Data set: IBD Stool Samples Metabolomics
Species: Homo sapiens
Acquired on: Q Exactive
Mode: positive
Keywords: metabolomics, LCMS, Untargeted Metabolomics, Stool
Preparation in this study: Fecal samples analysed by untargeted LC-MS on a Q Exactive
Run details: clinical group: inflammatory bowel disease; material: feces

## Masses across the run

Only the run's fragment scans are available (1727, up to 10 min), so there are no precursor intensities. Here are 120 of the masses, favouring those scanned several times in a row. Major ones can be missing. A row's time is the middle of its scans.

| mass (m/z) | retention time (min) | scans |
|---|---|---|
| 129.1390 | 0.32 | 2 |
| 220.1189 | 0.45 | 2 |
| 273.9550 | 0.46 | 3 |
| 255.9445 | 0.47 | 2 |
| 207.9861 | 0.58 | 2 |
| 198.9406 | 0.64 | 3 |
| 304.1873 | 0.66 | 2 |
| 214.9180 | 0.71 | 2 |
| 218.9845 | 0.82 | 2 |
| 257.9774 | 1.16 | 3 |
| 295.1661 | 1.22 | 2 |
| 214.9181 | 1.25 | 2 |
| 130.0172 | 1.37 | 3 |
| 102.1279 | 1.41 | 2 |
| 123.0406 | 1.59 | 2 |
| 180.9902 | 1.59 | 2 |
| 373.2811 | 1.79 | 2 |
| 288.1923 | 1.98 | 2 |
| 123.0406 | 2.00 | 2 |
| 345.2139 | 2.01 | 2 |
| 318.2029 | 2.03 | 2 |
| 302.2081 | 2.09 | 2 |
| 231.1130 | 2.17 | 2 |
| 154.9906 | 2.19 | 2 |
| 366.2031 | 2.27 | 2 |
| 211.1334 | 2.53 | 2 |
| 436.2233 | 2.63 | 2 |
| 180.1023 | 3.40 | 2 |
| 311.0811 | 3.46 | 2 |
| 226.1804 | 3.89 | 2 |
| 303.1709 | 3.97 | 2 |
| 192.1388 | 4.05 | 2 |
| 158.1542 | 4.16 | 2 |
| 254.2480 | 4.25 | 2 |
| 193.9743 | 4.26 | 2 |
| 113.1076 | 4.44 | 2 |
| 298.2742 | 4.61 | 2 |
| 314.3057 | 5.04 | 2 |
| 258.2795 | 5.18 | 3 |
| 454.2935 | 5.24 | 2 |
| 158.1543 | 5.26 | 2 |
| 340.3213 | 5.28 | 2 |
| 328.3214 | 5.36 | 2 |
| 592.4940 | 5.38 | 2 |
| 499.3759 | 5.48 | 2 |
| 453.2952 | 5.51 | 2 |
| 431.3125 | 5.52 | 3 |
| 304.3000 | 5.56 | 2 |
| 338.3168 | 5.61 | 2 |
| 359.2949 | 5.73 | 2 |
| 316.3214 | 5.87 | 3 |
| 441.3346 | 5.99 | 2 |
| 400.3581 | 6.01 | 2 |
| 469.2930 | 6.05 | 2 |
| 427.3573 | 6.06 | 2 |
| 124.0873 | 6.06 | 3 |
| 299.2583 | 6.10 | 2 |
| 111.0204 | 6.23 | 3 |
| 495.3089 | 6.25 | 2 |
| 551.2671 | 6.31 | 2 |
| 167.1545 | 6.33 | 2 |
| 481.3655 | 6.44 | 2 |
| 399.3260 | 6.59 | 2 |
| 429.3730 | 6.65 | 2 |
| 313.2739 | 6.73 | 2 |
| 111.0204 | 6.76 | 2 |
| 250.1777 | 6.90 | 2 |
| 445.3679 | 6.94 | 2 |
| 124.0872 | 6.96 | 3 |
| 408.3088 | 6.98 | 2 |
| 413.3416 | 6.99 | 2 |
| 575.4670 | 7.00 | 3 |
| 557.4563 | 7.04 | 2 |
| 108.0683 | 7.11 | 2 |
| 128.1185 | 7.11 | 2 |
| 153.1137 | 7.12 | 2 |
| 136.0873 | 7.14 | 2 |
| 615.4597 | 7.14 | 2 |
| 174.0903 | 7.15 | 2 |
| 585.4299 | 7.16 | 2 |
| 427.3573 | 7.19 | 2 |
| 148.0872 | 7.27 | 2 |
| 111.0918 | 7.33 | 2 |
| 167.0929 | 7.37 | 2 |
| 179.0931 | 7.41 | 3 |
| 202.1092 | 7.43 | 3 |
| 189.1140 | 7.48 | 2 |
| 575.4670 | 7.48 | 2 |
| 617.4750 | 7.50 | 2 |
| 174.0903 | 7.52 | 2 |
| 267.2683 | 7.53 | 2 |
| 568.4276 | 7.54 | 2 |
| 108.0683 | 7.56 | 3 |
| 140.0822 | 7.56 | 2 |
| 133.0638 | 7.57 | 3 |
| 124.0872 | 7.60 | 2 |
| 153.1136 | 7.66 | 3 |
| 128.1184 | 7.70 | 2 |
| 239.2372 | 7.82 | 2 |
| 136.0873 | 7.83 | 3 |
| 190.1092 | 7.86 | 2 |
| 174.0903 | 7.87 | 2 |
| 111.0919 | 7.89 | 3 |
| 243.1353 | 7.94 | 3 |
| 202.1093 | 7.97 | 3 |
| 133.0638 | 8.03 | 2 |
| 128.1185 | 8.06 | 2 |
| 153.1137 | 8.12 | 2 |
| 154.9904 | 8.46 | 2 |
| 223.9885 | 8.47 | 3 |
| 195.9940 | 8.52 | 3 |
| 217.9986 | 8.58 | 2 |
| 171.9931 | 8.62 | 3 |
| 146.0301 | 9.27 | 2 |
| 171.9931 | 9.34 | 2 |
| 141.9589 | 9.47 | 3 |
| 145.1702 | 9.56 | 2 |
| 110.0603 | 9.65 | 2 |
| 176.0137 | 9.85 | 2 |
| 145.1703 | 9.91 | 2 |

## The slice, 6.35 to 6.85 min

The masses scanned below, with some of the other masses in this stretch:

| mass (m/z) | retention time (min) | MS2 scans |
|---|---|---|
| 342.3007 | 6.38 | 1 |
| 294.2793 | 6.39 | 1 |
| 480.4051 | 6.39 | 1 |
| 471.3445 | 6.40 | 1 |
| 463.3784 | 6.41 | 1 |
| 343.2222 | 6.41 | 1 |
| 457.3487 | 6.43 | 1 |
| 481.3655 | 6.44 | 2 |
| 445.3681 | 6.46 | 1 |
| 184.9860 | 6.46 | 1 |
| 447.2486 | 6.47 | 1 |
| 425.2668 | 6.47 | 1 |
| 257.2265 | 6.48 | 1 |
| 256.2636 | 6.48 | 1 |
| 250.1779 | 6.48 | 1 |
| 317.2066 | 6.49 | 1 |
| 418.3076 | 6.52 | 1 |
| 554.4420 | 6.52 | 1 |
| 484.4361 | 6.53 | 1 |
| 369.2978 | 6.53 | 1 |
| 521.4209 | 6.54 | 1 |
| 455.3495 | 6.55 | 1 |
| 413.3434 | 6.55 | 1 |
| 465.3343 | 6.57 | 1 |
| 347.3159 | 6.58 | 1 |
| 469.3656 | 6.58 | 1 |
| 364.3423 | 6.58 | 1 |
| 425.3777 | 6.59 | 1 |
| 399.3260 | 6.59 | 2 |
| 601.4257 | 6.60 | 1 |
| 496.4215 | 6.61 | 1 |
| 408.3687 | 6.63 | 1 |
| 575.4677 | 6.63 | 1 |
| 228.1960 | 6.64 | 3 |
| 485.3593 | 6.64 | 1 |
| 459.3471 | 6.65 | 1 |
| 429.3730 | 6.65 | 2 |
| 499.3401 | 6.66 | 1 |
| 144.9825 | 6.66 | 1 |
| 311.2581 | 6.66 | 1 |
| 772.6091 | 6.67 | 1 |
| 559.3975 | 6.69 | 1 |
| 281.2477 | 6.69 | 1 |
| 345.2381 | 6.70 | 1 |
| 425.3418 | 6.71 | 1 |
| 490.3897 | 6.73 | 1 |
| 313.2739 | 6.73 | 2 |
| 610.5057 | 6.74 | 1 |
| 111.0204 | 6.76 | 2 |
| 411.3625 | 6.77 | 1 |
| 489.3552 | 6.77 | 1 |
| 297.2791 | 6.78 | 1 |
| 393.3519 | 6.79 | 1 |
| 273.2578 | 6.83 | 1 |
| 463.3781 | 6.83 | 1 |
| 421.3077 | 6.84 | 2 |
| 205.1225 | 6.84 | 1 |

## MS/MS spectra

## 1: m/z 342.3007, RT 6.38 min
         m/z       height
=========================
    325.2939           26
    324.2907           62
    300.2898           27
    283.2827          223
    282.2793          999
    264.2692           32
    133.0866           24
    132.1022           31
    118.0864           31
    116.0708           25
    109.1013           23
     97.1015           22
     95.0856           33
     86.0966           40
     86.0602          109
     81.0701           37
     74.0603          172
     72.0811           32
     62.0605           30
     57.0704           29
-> Composition C20H40NO3+; not identified further. Confidence 1.00.
Structure candidates, most likely first:
- CCCCCCCCCCCCCCCC(=O)C(CO)NC(C)=O as [M+H]+ (in silico), p=0.16
- [(2S,3S,4R)-2-amino-3,4-dihydroxyoctadecyl] acetate, CCCCCCCCCCCCCCC(O)C(O)C(N)COC(C)=O as [M+H-H2O]+, p=0.04
- not listed, p=0.80
Assigned peaks:
- 74.0603 = C3H8NO+
- 86.0602 = C4H8NO+
- 86.0966 = C5H12N+
- 282.2793 = C18H36NO+ loss of C2H4O2
- 324.2907 = C20H38NO2+ loss of H2O

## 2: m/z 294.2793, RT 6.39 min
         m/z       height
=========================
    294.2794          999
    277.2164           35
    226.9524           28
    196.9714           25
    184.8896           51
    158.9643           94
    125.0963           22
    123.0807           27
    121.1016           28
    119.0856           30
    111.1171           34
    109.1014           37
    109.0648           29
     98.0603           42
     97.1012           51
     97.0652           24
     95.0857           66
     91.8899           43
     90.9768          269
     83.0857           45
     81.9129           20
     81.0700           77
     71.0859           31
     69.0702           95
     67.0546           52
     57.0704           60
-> Low-mass fragments fit 125.0963 C8H13O+, 123.0807 C8H11O+, 121.1016 C9H13+, 111.1171 C8H15+, 109.1014 C8H13+, 109.0648 C7H9O+, 98.0603 C5H8NO+, 97.1012 C7H13+, 97.0652 C6H9O+, 95.0857 C7H11+, 83.0857 C6H11+, 81.0700 C6H9+, 71.0859 C5H11+, 69.0702 C5H9+, 67.0546 C5H7+, 57.0704 C4H9+.

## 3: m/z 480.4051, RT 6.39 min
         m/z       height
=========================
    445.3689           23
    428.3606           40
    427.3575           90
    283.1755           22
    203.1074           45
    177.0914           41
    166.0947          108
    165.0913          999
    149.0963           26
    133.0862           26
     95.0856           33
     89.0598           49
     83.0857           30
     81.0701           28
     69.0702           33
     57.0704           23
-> C29H54NO4+; most likely C29H50O4 as [M+NH4]+. No structure assigned. Confidence 0.96. Class: Prenol lipids.
Structure candidates for C29H50O4 [M+NH4]+, most likely first:
- Cc1c(C)c2c(c(C)c1O)CC(O)C(C)(CCCC(C)CCCC(C)CCCC(C)CO)O2 (in silico), p=0.07
- Cc1c(C)c2c(c(C)c1O)CCC(C)(CCCC(C)CC(O)CC(C)CCCC(C)(C)O)O2, p=0.05
- Cc1c(C)c2c(c(C)c1O)CC(OO)C(C)(CCCC(C)CCCC(C)CCCC(C)C)O2, p=0.04
- Cc1c(C)c2c(c(C)c1O)CCC(C)(CCCC(C)CCCC(C)(O)CCCC(C)(C)O)O2, p=0.04
- not listed, p=0.80
Assigned peaks:
- 165.0913 = C10H13O2+
- 177.0914 = C11H13O2+
- 203.1074 = C13H15O2+
- 427.3575 = C29H47O2+ loss of 2 H2O + NH3

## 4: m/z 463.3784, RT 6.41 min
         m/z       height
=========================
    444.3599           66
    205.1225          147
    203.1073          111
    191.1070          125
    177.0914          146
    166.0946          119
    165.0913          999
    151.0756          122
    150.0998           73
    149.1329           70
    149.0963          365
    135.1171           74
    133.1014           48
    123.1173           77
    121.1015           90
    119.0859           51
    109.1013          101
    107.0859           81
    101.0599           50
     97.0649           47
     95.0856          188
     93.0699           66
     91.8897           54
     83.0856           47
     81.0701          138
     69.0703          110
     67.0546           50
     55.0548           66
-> Comes out with scan 3, and together they fit one molecule, C29H50O4, as [M+NH4]+ there and [M+H]+ here. So this ion is probably C29H51O4+.
Structure candidates for C29H50O4 [M+H]+, most likely first:
- Cc1c(C)c2c(c(C)c1O)CCC(C)(CCCC(C)CCCC(C)(O)CCCC(C)(C)O)O2, p=0.18
- Cc1c(C)c2c(c(C)c1O)CCC(C)(CCCC(C)CC(O)CC(C)CCCC(C)(C)O)O2, p=0.05
- CC1=C(C)C(=O)C(CCC(C)(O)CCCC(C)CCCC(C)CCCC(C)CO)=C(C)C1=O, p=0.05
- not listed, p=0.72
Assigned peaks:
- 55.0548 = C4H7+
- 67.0546 = C5H7+
- 69.0703 = C5H9+
- 81.0701 = C6H9+
- 83.0856 = C6H11+
- 93.0699 = C7H9+
- 95.0856 = C7H11+
- 97.0649 = C6H9O+
- 101.0599 = C5H9O2+
- 107.0859 = C8H11+
- 109.1013 = C8H13+
- 119.0859 = C9H11+
- 121.1015 = C9H13+
- 123.1173 = C9H15+
- 133.1014 = C10H13+
- 135.1171 = C10H15+
- 149.0963 = C10H13O+
- 149.1329 = C11H17+
- 151.0756 = C9H11O2+
- 165.0913 = C10H13O2+
- 177.0914 = C11H13O2+
- 191.1070 = C12H15O2+
- 203.1073 = C13H15O2+
- 205.1225 = C13H17O2+

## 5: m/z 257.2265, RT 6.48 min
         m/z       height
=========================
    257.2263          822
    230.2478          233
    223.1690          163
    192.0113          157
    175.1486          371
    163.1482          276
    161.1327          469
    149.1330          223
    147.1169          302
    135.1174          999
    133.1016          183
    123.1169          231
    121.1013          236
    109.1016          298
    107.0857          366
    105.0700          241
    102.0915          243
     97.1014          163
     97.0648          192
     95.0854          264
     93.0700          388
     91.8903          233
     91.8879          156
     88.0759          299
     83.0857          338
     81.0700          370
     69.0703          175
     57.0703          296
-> Composition C19H29+; not identified further. Confidence 0.94.
Structure candidates for C19H30O [M+H-H2O]+, most likely first:
- CC12CCC3C(CCC4CCCCC43C)C1CC=C2O, p=0.06
- Androstenol, CC12C=CCC1C1CCC3CC(O)CCC3(C)C1CC2, p=0.05
- not listed, p=0.89
Assigned peaks:
- 57.0703 = C4H9+
- 69.0703 = C5H9+
- 81.0700 = C6H9+
- 83.0857 = C6H11+
- 93.0700 = C7H9+
- 95.0854 = C7H11+
- 97.1014 = C7H13+
- 105.0700 = C8H9+
- 107.0857 = C8H11+
- 109.1016 = C8H13+
- 121.1013 = C9H13+
- 123.1169 = C9H15+
- 133.1016 = C10H13+
- 135.1174 = C10H15+
- 147.1169 = C11H15+
- 149.1330 = C11H17+
- 161.1327 = C12H17+ loss of C7H12
- 163.1482 = C12H19+ loss of C7H10
- 175.1486 = C13H19+ loss of C6H10
- 257.2263 = C19H29+ precursor

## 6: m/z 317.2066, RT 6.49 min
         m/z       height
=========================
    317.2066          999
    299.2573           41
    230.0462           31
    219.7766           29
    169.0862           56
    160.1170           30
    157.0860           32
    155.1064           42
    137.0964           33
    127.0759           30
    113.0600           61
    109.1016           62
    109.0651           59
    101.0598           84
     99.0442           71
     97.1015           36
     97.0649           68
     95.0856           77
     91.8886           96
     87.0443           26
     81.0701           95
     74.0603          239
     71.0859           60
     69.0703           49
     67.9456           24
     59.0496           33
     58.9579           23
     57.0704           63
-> Low-mass fragments fit 157.0860 C8H13O3+, 137.0964 C9H13O+, 127.0759 C7H11O2+, 113.0600 C6H9O2+, 109.1016 C8H13+, 109.0651 C7H9O+, 101.0598 C5H9O2+, 99.0442 C5H7O2+, 97.1015 C7H13+, 97.0649 C6H9O+, 95.0856 C7H11+, 87.0443 C4H7O2+, 81.0701 C6H9+, 74.0603 C3H8NO+, 71.0859 C5H11+, 69.0703 C5H9+, 59.0496 C3H7O+, 57.0704 C4H9+.

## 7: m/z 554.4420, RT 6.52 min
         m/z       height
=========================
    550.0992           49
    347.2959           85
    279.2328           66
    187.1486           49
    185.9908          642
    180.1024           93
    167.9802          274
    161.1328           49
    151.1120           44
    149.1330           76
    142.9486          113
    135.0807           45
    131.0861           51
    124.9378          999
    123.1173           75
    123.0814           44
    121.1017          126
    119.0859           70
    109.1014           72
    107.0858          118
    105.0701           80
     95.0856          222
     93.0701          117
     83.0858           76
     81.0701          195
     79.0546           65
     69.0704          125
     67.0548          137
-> Low-mass fragments fit 149.1330 C11H17+, 131.0861 C10H11+, 123.1173 C9H15+, 121.1017 C9H13+, 119.0859 C9H11+, 109.1014 C8H13+, 107.0858 C8H11+, 105.0701 C8H9+, 95.0856 C7H11+, 93.0701 C7H9+, 83.0858 C6H11+, 81.0701 C6H9+, 79.0546 C6H7+, 69.0704 C5H9+, 67.0548 C5H7+.

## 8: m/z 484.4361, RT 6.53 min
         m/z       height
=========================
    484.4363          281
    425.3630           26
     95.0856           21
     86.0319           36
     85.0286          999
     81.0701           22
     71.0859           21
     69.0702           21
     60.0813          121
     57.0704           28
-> acylcarnitine; CAR 22:0; C29H57NO4; [M+H]+.
Assigned peaks:
- 60.0813 = C3H10N+
- 85.0286 = C4H5O2+
- 484.4363 = C29H58NO4+ precursor

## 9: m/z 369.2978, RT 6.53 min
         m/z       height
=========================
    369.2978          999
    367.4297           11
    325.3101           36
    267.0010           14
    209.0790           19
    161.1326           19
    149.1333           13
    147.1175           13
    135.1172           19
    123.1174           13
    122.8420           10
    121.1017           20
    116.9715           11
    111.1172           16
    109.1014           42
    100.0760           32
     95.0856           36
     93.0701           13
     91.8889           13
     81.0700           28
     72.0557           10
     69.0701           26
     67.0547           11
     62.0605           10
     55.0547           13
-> [M+Na]+ of C20H42O4; a weak lead is 2-[2-(2-tetradecoxyethoxy)ethoxy]ethanol, CCCCCCCCCCCCCCOCCOCCOCCO or something close to it. This ion alone may not settle the call. Confidence 0.54.
Assigned peaks:
- 55.0547 = C4H7+
- 67.0547 = C5H7+
- 69.0701 = C5H9+
- 81.0700 = C6H9+
- 93.0701 = C7H9+
- 95.0856 = C7H11+
- 109.1014 = C8H13+
- 111.1172 = C8H15+
- 121.1017 = C9H13+
- 123.1174 = C9H15+
- 135.1172 = C10H15+
- 147.1175 = C11H15+
- 149.1333 = C11H17+
- 161.1326 = C12H17+
- 369.2978 = C20H42NaO4+ precursor

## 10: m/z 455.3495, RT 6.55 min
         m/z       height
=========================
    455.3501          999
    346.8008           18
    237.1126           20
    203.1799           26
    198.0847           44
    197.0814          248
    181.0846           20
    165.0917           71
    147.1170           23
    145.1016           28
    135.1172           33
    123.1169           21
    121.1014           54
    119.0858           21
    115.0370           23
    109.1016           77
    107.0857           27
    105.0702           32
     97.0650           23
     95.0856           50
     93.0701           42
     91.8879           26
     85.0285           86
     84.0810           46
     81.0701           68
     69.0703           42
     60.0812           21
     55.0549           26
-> Tentative formulas, best first: C25H47N2O5+ 0.15. Low-mass fragments fit 165.0917 C10H13O2+, 147.1170 C11H15+, 145.1016 C11H13+, 135.1172 C10H15+, 123.1169 C9H15+, 121.1014 C9H13+, 119.0858 C9H11+, 109.1016 C8H13+, 107.0857 C8H11+, 105.0702 C8H9+, 97.0650 C6H9O+, 95.0856 C7H11+, 93.0701 C7H9+, 85.0285 C4H5O2+, 84.0810 C5H10N+, 81.0701 C6H9+, 69.0703 C5H9+, 60.0812 C3H10N+, 55.0549 C4H7+. Often a marker: 85.0285 (the acylcarnitine marker), 84.0810 (lysine or pipecolate immonium); isomers are possible.

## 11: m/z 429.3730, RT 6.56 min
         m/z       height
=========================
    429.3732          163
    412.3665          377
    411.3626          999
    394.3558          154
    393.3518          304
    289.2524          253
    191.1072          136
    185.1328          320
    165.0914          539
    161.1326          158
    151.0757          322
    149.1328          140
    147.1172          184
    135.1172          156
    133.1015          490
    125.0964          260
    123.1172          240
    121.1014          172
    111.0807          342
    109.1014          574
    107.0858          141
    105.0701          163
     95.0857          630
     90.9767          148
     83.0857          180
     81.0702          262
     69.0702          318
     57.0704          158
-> Composition C29H49O2+; not identified further. Confidence 1.00. Class: Steroids and steroid derivatives.
Assigned peaks:
- 57.0704 = C4H9+
- 69.0702 = C5H9+
- 81.0702 = C6H9+
- 83.0857 = C6H11+
- 95.0857 = C7H11+
- 105.0701 = C8H9+
- 107.0858 = C8H11+
- 109.1014 = C8H13+
- 111.0807 = C7H11O+
- 121.1014 = C9H13+
- 123.1172 = C9H15+
- 125.0964 = C8H13O+
- 133.1015 = C10H13+
- 135.1172 = C10H15+
- 147.1172 = C11H15+
- 149.1328 = C11H17+
- 151.0757 = C9H11O2+
- 161.1326 = C12H17+
- 165.0914 = C10H13O2+
- 185.1328 = C14H17+
- 191.1072 = C12H15O2+
- 289.2524 = C20H33O+
- 393.3518 = C29H45+ loss of 2 H2O
- 411.3626 = C29H47O+ loss of H2O
- 429.3732 = C29H49O2+ precursor

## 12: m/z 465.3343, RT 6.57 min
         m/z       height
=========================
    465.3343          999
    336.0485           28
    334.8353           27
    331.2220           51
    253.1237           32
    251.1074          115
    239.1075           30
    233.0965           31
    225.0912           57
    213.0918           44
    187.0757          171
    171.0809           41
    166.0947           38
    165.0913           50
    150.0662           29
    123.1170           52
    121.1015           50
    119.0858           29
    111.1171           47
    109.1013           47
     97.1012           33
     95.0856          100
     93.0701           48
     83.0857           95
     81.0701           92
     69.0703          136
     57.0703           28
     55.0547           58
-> Composition C29H46NaO3+; not identified further. This ion alone may not settle the call. Confidence 0.97.
Assigned peaks:
- 55.0547 = C4H7+
- 57.0703 = C4H9+
- 69.0703 = C5H9+
- 81.0701 = C6H9+
- 83.0857 = C6H11+
- 93.0701 = C7H9+
- 95.0856 = C7H11+
- 97.1012 = C7H13+
- 109.1013 = C8H13+
- 111.1171 = C8H15+
- 119.0858 = C9H11+
- 121.1015 = C9H13+
- 123.1170 = C9H15+
- 165.0913 = C10H13O2+
- 171.0809 = C12H11O+
- 187.0757 = C12H11O2+
- 213.0918 = C14H13O2+
- 465.3343 = C29H46NaO3+ precursor

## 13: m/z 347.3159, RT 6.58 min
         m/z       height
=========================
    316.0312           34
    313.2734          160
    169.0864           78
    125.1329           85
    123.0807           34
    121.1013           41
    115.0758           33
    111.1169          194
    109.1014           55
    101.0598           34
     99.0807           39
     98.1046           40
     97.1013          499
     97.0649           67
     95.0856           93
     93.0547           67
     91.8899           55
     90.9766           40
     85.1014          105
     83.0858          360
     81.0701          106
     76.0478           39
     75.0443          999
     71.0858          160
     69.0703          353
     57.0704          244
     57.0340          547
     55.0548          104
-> Appears at about the same time as scan 9, and together they fit one molecule, C20H42O4, as [M+Na]+ there and [M+H]+ here. So this ion is probably C20H43O4+.
Structure candidates for C20H42O4 [M+H]+, most likely first:
- 3-(2-hydroxyheptadecoxy)propane-1,2-diol, CCCCCCCCCCCCCCCC(O)COCC(O)CO, p=0.05
- 1-O-(2R-methoxy-hexadecyl)-glycerol, CCCCCCCCCCCCCCC(COCC(O)CO)OC, p=0.05
- not listed, p=0.90
Assigned peaks:
- 55.0548 = C4H7+
- 57.0340 = C3H5O+
- 57.0704 = C4H9+
- 69.0703 = C5H9+
- 71.0858 = C5H11+
- 75.0443 = C3H7O2+
- 81.0701 = C6H9+
- 83.0858 = C6H11+
- 85.1014 = C6H13+
- 93.0547 = C3H9O3+
- 95.0856 = C7H11+
- 97.0649 = C6H9O+
- 97.1013 = C7H13+
- 109.1014 = C8H13+
- 111.1169 = C8H15+
- 121.1013 = C9H13+
- 125.1329 = C9H17+
- 313.2734 = C19H37O3+

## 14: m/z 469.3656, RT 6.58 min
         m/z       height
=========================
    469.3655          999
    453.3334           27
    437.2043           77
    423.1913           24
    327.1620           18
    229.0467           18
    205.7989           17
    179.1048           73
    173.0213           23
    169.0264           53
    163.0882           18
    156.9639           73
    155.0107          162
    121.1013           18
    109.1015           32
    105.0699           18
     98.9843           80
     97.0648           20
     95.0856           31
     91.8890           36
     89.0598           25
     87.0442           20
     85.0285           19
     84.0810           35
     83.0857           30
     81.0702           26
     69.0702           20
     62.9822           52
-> Low-mass fragments fit 121.1013 C9H13+, 109.1015 C8H13+, 105.0699 C8H9+, 97.0648 C6H9O+, 95.0856 C7H11+, 89.0598 C4H9O2+, 87.0442 C4H7O2+, 85.0285 C4H5O2+, 84.0810 C5H10N+, 83.0857 C6H11+, 81.0702 C6H9+, 69.0702 C5H9+. Often a marker: 89.0598 (polyethylene glycol unit), 84.0810 (lysine or pipecolate immonium); isomers are possible.

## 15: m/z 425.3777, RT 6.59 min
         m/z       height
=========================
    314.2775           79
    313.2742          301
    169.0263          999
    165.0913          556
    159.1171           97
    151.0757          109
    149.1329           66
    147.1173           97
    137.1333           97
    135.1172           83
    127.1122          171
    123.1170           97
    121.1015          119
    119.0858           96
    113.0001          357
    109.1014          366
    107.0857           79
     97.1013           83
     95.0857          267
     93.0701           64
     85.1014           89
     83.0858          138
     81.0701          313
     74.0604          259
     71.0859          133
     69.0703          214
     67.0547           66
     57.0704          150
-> Composition C30H49O+; not identified further. A better scan would help confirm this. Much of the strong signal is not assigned to this ion.

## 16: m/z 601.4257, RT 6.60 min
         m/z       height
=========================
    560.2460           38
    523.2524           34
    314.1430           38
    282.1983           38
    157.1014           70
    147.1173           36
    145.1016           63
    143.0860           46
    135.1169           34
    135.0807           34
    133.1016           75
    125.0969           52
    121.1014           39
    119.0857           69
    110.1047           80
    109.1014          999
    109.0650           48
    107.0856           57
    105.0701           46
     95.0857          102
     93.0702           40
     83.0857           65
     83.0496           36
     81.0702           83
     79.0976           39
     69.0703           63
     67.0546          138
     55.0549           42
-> Best ion formula, uncertain: C40H57O4+. The call may need more than this one scan. Confidence 0.67.
Assigned peaks:
- 55.0549 = C4H7+
- 67.0546 = C5H7+
- 69.0703 = C5H9+
- 81.0702 = C6H9+
- 83.0857 = C6H11+
- 95.0857 = C7H11+
- 105.0701 = C8H9+
- 107.0856 = C8H11+
- 109.0650 = C7H9O+
- 109.1014 = C8H13+
- 119.0857 = C9H11+
- 125.0969 = C8H13O+
- 133.1016 = C10H13+
- 143.0860 = C11H11+
- 145.1016 = C11H13+
- 157.1014 = C12H13+

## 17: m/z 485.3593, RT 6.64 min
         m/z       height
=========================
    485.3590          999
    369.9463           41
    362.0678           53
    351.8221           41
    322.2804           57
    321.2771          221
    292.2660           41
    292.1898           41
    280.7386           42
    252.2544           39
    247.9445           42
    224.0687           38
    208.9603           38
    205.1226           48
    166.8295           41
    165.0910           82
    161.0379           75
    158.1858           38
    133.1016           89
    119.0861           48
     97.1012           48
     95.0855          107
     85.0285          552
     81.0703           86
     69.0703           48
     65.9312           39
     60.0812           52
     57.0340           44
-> Best ion formula, uncertain: C26H49N2O6+. Confidence 0.55.
Assigned peaks:
- 57.0340 = C3H5O+
- 60.0812 = C3H10N+
- 69.0703 = C5H9+
- 81.0703 = C6H9+
- 85.0285 = C4H5O2+
- 95.0855 = C7H11+
- 97.1012 = C7H13+
- 119.0861 = C9H11+
- 133.1016 = C10H13+
- 165.0910 = C10H13O2+
- 205.1226 = C13H17O2+
- 485.3590 = C26H49N2O6+ precursor

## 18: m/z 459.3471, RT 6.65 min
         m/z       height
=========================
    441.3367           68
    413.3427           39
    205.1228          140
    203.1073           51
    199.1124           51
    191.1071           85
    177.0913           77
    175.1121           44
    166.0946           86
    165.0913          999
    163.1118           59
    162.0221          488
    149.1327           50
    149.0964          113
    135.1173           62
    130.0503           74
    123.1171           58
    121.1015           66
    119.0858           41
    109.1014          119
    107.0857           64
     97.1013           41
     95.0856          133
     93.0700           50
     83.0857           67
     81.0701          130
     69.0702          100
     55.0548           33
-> C29H47O4+; most likely C29H46O4 as [M+H]+. No structure assigned. Confidence 0.71. Class: Prenol lipids.
Structure candidates for C29H46O4 [M+H]+, most likely first:
- CC(=CCCC(C)CCCC(C)CCCC1(C)CCc2c(C)c(O)c(C)c(C)c2O1)C(=O)O (in silico), p=0.14
- Cc1c(C)c2c(c(C=O)c1O)CCC(C)(C(=O)CCC(C)CCCC(C)CCCC(C)C)O2, p=0.10
- not listed, p=0.76
Assigned peaks:
- 69.0702 = C5H9+
- 81.0701 = C6H9+
- 83.0857 = C6H11+
- 93.0700 = C7H9+
- 95.0856 = C7H11+
- 97.1013 = C7H13+
- 107.0857 = C8H11+
- 109.1014 = C8H13+
- 119.0858 = C9H11+
- 121.1015 = C9H13+
- 123.1171 = C9H15+
- 135.1173 = C10H15+
- 149.0964 = C10H13O+
- 149.1327 = C11H17+
- 163.1118 = C11H15O+
- 165.0913 = C10H13O2+
- 175.1121 = C12H15O+
- 177.0913 = C11H13O2+
- 191.1071 = C12H15O2+
- 199.1124 = C14H15O+
- 203.1073 = C13H15O2+
- 205.1228 = C13H17O2+
- 441.3367 = C29H45O3+ loss of H2O

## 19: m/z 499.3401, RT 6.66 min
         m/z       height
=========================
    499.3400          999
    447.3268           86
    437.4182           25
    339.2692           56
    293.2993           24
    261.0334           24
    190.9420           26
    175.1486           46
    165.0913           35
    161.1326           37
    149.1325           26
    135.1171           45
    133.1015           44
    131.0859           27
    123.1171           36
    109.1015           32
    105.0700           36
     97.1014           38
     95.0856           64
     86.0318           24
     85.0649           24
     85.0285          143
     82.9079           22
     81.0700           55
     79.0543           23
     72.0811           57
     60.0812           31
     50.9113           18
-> Low-mass fragments fit 161.1326 C12H17+, 149.1325 C11H17+, 135.1171 C10H15+, 133.1015 C10H13+, 131.0859 C10H11+, 123.1171 C9H15+, 109.1015 C8H13+, 105.0700 C8H9+, 97.1014 C7H13+, 95.0856 C7H11+, 85.0649 C5H9O+, 85.0285 C4H5O2+, 81.0700 C6H9+, 79.0543 C6H7+, 72.0811 C4H10N+, 60.0812 C3H10N+. Often a marker: 85.0285 (the acylcarnitine marker); isomers are possible.

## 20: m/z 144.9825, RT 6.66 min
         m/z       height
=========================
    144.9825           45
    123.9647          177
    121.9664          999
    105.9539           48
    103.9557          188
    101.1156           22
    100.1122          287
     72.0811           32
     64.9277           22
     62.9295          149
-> Likely inorganic or metal-containing ion. Confidence 0.80.

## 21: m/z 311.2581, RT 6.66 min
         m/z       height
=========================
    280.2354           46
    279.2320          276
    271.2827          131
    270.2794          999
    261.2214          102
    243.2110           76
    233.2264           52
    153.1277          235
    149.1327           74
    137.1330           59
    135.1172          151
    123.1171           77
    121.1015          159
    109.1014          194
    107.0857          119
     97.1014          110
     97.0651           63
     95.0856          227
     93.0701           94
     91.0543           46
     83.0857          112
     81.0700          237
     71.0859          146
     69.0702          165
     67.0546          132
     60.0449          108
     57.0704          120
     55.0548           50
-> Composition C19H35O3+; not identified further. Confidence 1.00.
Assigned peaks:
- 55.0548 = C4H7+
- 57.0704 = C4H9+
- 67.0546 = C5H7+
- 69.0702 = C5H9+
- 71.0859 = C5H11+
- 81.0700 = C6H9+
- 83.0857 = C6H11+
- 91.0543 = C7H7+
- 93.0701 = C7H9+
- 95.0856 = C7H11+
- 97.0651 = C6H9O+
- 97.1014 = C7H13+
- 107.0857 = C8H11+
- 109.1014 = C8H13+
- 121.1015 = C9H13+
- 123.1171 = C9H15+
- 135.1172 = C10H15+
- 137.1330 = C10H17+
- 149.1327 = C11H17+
- 153.1277 = C10H17O+
- 233.2264 = C17H29+ loss of C2H6O3
- 243.2110 = C18H27+
- 261.2214 = C18H29O+
- 279.2320 = C18H31O2+ loss of CH4O

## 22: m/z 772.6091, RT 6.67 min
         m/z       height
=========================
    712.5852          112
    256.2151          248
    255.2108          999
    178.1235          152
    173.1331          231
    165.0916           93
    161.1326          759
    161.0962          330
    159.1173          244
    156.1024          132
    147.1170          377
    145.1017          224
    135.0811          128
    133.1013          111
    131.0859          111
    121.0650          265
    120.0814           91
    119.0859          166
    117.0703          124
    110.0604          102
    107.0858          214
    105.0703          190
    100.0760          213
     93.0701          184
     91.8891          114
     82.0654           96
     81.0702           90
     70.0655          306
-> Low-mass fragments fit 173.1331 C13H17+, 165.0916 C10H13O2+, 161.1326 C12H17+, 159.1173 C12H15+, 156.1024 C8H14NO2+, 147.1170 C11H15+, 145.1017 C11H13+, 135.0811 C9H11O+, 133.1013 C10H13+, 131.0859 C10H11+, 121.0650 C8H9O+, 120.0814 C8H10N+, 119.0859 C9H11+, 117.0703 C9H9+, 110.0604 C6H8NO+, 107.0858 C8H11+, 105.0703 C8H9+, 100.0760 C5H10NO+, 93.0701 C7H9+, 82.0654 C5H8N+, 81.0702 C6H9+, 70.0655 C4H8N+. Often a marker: 70.0655 (proline immonium); isomers are possible.

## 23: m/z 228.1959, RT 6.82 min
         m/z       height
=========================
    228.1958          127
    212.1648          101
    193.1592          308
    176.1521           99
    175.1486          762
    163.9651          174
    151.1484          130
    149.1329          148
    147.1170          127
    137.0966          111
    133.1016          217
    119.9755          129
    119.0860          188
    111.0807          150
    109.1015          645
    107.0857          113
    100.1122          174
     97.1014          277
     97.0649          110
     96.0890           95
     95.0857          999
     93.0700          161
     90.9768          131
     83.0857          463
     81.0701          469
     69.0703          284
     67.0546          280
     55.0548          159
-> Composition C13H26NO2+; not identified further. Confidence 1.00. Class: Fatty Acyls.
Assigned peaks:
- 55.0548 = C4H7+
- 67.0546 = C5H7+
- 69.0703 = C5H9+
- 81.0701 = C6H9+
- 83.0857 = C6H11+
- 93.0700 = C7H9+
- 95.0857 = C7H11+
- 97.0649 = C6H9O+
- 97.1014 = C7H13+
- 100.1122 = C6H14N+
- 107.0857 = C8H11+
- 109.1015 = C8H13+
- 111.0807 = C7H11O+
- 119.0860 = C9H11+
- 133.1016 = C10H13+
- 147.1170 = C11H15+
- 149.1329 = C11H17+
- 151.1484 = C11H19+ loss of C2H7NO2
- 175.1486 = C13H19+ loss of 2 H2O + NH3
- 193.1592 = C13H21O+ loss of H2O + NH3
- 212.1648 = C12H22NO2+ loss of CH4
- 228.1958 = C13H26NO2+ precursor

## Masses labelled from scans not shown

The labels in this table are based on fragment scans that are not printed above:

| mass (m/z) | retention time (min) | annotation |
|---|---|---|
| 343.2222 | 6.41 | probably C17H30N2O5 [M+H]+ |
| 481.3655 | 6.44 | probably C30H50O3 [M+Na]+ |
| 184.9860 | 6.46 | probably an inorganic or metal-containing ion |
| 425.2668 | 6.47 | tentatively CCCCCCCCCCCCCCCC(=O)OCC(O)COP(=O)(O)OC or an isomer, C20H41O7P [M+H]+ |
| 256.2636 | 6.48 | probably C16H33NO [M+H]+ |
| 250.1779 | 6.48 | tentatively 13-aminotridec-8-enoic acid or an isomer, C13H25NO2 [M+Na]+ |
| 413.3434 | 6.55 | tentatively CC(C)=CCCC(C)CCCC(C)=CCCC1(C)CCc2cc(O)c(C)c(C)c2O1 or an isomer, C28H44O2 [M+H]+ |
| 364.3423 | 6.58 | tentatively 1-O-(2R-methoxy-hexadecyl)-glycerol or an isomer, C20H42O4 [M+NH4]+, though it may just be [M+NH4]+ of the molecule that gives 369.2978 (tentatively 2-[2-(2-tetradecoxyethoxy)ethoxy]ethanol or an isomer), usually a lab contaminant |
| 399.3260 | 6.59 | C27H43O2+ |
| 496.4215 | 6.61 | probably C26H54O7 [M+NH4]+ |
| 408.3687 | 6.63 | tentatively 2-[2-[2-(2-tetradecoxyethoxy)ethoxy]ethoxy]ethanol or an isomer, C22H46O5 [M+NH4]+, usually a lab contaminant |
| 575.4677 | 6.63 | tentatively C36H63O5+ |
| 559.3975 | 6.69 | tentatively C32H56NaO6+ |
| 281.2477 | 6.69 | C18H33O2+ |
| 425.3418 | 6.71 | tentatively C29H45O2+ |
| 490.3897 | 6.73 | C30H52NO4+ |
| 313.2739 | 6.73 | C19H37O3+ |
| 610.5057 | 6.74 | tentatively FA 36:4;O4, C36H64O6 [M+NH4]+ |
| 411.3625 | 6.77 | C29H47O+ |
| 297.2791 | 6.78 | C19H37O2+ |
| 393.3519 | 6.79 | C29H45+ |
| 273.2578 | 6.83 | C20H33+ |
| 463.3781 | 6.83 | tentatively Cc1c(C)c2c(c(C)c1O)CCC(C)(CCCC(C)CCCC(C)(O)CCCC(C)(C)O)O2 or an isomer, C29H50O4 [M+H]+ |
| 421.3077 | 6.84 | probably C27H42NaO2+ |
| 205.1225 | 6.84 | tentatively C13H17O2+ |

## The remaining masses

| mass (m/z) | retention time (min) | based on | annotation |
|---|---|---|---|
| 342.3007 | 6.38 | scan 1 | C20H40NO3+ |
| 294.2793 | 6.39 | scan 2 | unknown |
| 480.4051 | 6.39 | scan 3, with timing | probably [M+NH4]+ of the molecule that gives 463.3784 (C29H50O4) |
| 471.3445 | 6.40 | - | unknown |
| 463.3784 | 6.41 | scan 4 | probably C29H50O4 [M+H]+ |
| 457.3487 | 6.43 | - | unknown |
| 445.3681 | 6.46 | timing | probably [M+H-H2O]+ of the molecule that gives 463.3784 (C29H50O4) |
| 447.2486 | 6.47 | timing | probably [M+Na]+ of the molecule that gives 425.2668 (tentatively CCCCCCCCCCCCCCCC(=O)OCC(O)COP(=O)(O)OC or an isomer) |
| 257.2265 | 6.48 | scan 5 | C19H29+ |
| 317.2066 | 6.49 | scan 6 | unknown |
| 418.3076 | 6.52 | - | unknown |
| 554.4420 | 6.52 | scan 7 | unknown |
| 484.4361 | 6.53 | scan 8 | CAR 22:0, C29H57NO4 [M+H]+ |
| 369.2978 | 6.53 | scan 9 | tentatively 2-[2-(2-tetradecoxyethoxy)ethoxy]ethanol or an isomer, C20H42O4 [M+Na]+, usually a lab contaminant |
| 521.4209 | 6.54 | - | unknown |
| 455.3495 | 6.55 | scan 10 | unknown |
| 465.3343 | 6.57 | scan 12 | probably C29H46NaO3+ |
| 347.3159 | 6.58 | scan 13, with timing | probably [M+H]+ of the molecule that gives 369.2978 (tentatively 2-[2-(2-tetradecoxyethoxy)ethoxy]ethanol or an isomer), usually a lab contaminant |
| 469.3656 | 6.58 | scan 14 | unknown |
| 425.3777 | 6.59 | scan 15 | probably C30H49O+ (the spectrum may be mixed) |
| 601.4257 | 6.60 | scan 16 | tentatively C40H57O4+ |
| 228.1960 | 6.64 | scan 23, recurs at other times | C13H26NO2+ (perhaps background, or a peak's tail) |
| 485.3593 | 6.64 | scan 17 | tentatively C26H49N2O6+ |
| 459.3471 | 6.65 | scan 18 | probably C29H46O4 [M+H]+ |
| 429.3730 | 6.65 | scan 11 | C29H49O2+ |
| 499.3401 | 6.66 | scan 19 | unknown |
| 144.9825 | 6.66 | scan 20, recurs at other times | probably an inorganic or metal-containing ion (perhaps background, or a peak's tail) |
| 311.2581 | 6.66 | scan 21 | C19H35O3+ |
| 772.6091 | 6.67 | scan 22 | unknown |
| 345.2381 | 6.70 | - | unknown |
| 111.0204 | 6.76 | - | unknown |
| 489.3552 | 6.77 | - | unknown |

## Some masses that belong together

- At 6.41 min, 3 masses probably come from one molecule, C29H50O4: 463.3784 [M+H]+, 480.4051 [M+NH4]+ and 445.3681 [M+H-H2O]+.
- At 6.47 min, 2 masses probably come from one molecule, tentatively CCCCCCCCCCCCCCCC(=O)OCC(O)COP(=O)(O)OC or an isomer (C20H41O7P): 425.2668 [M+H]+ and 447.2486 [M+Na]+.
- At 6.53 min, 2 masses probably come from one molecule, tentatively 2-[2-(2-tetradecoxyethoxy)ethoxy]ethanol or an isomer (C20H42O4), usually a lab contaminant: 369.2978 [M+Na]+ and 347.3159 [M+H]+.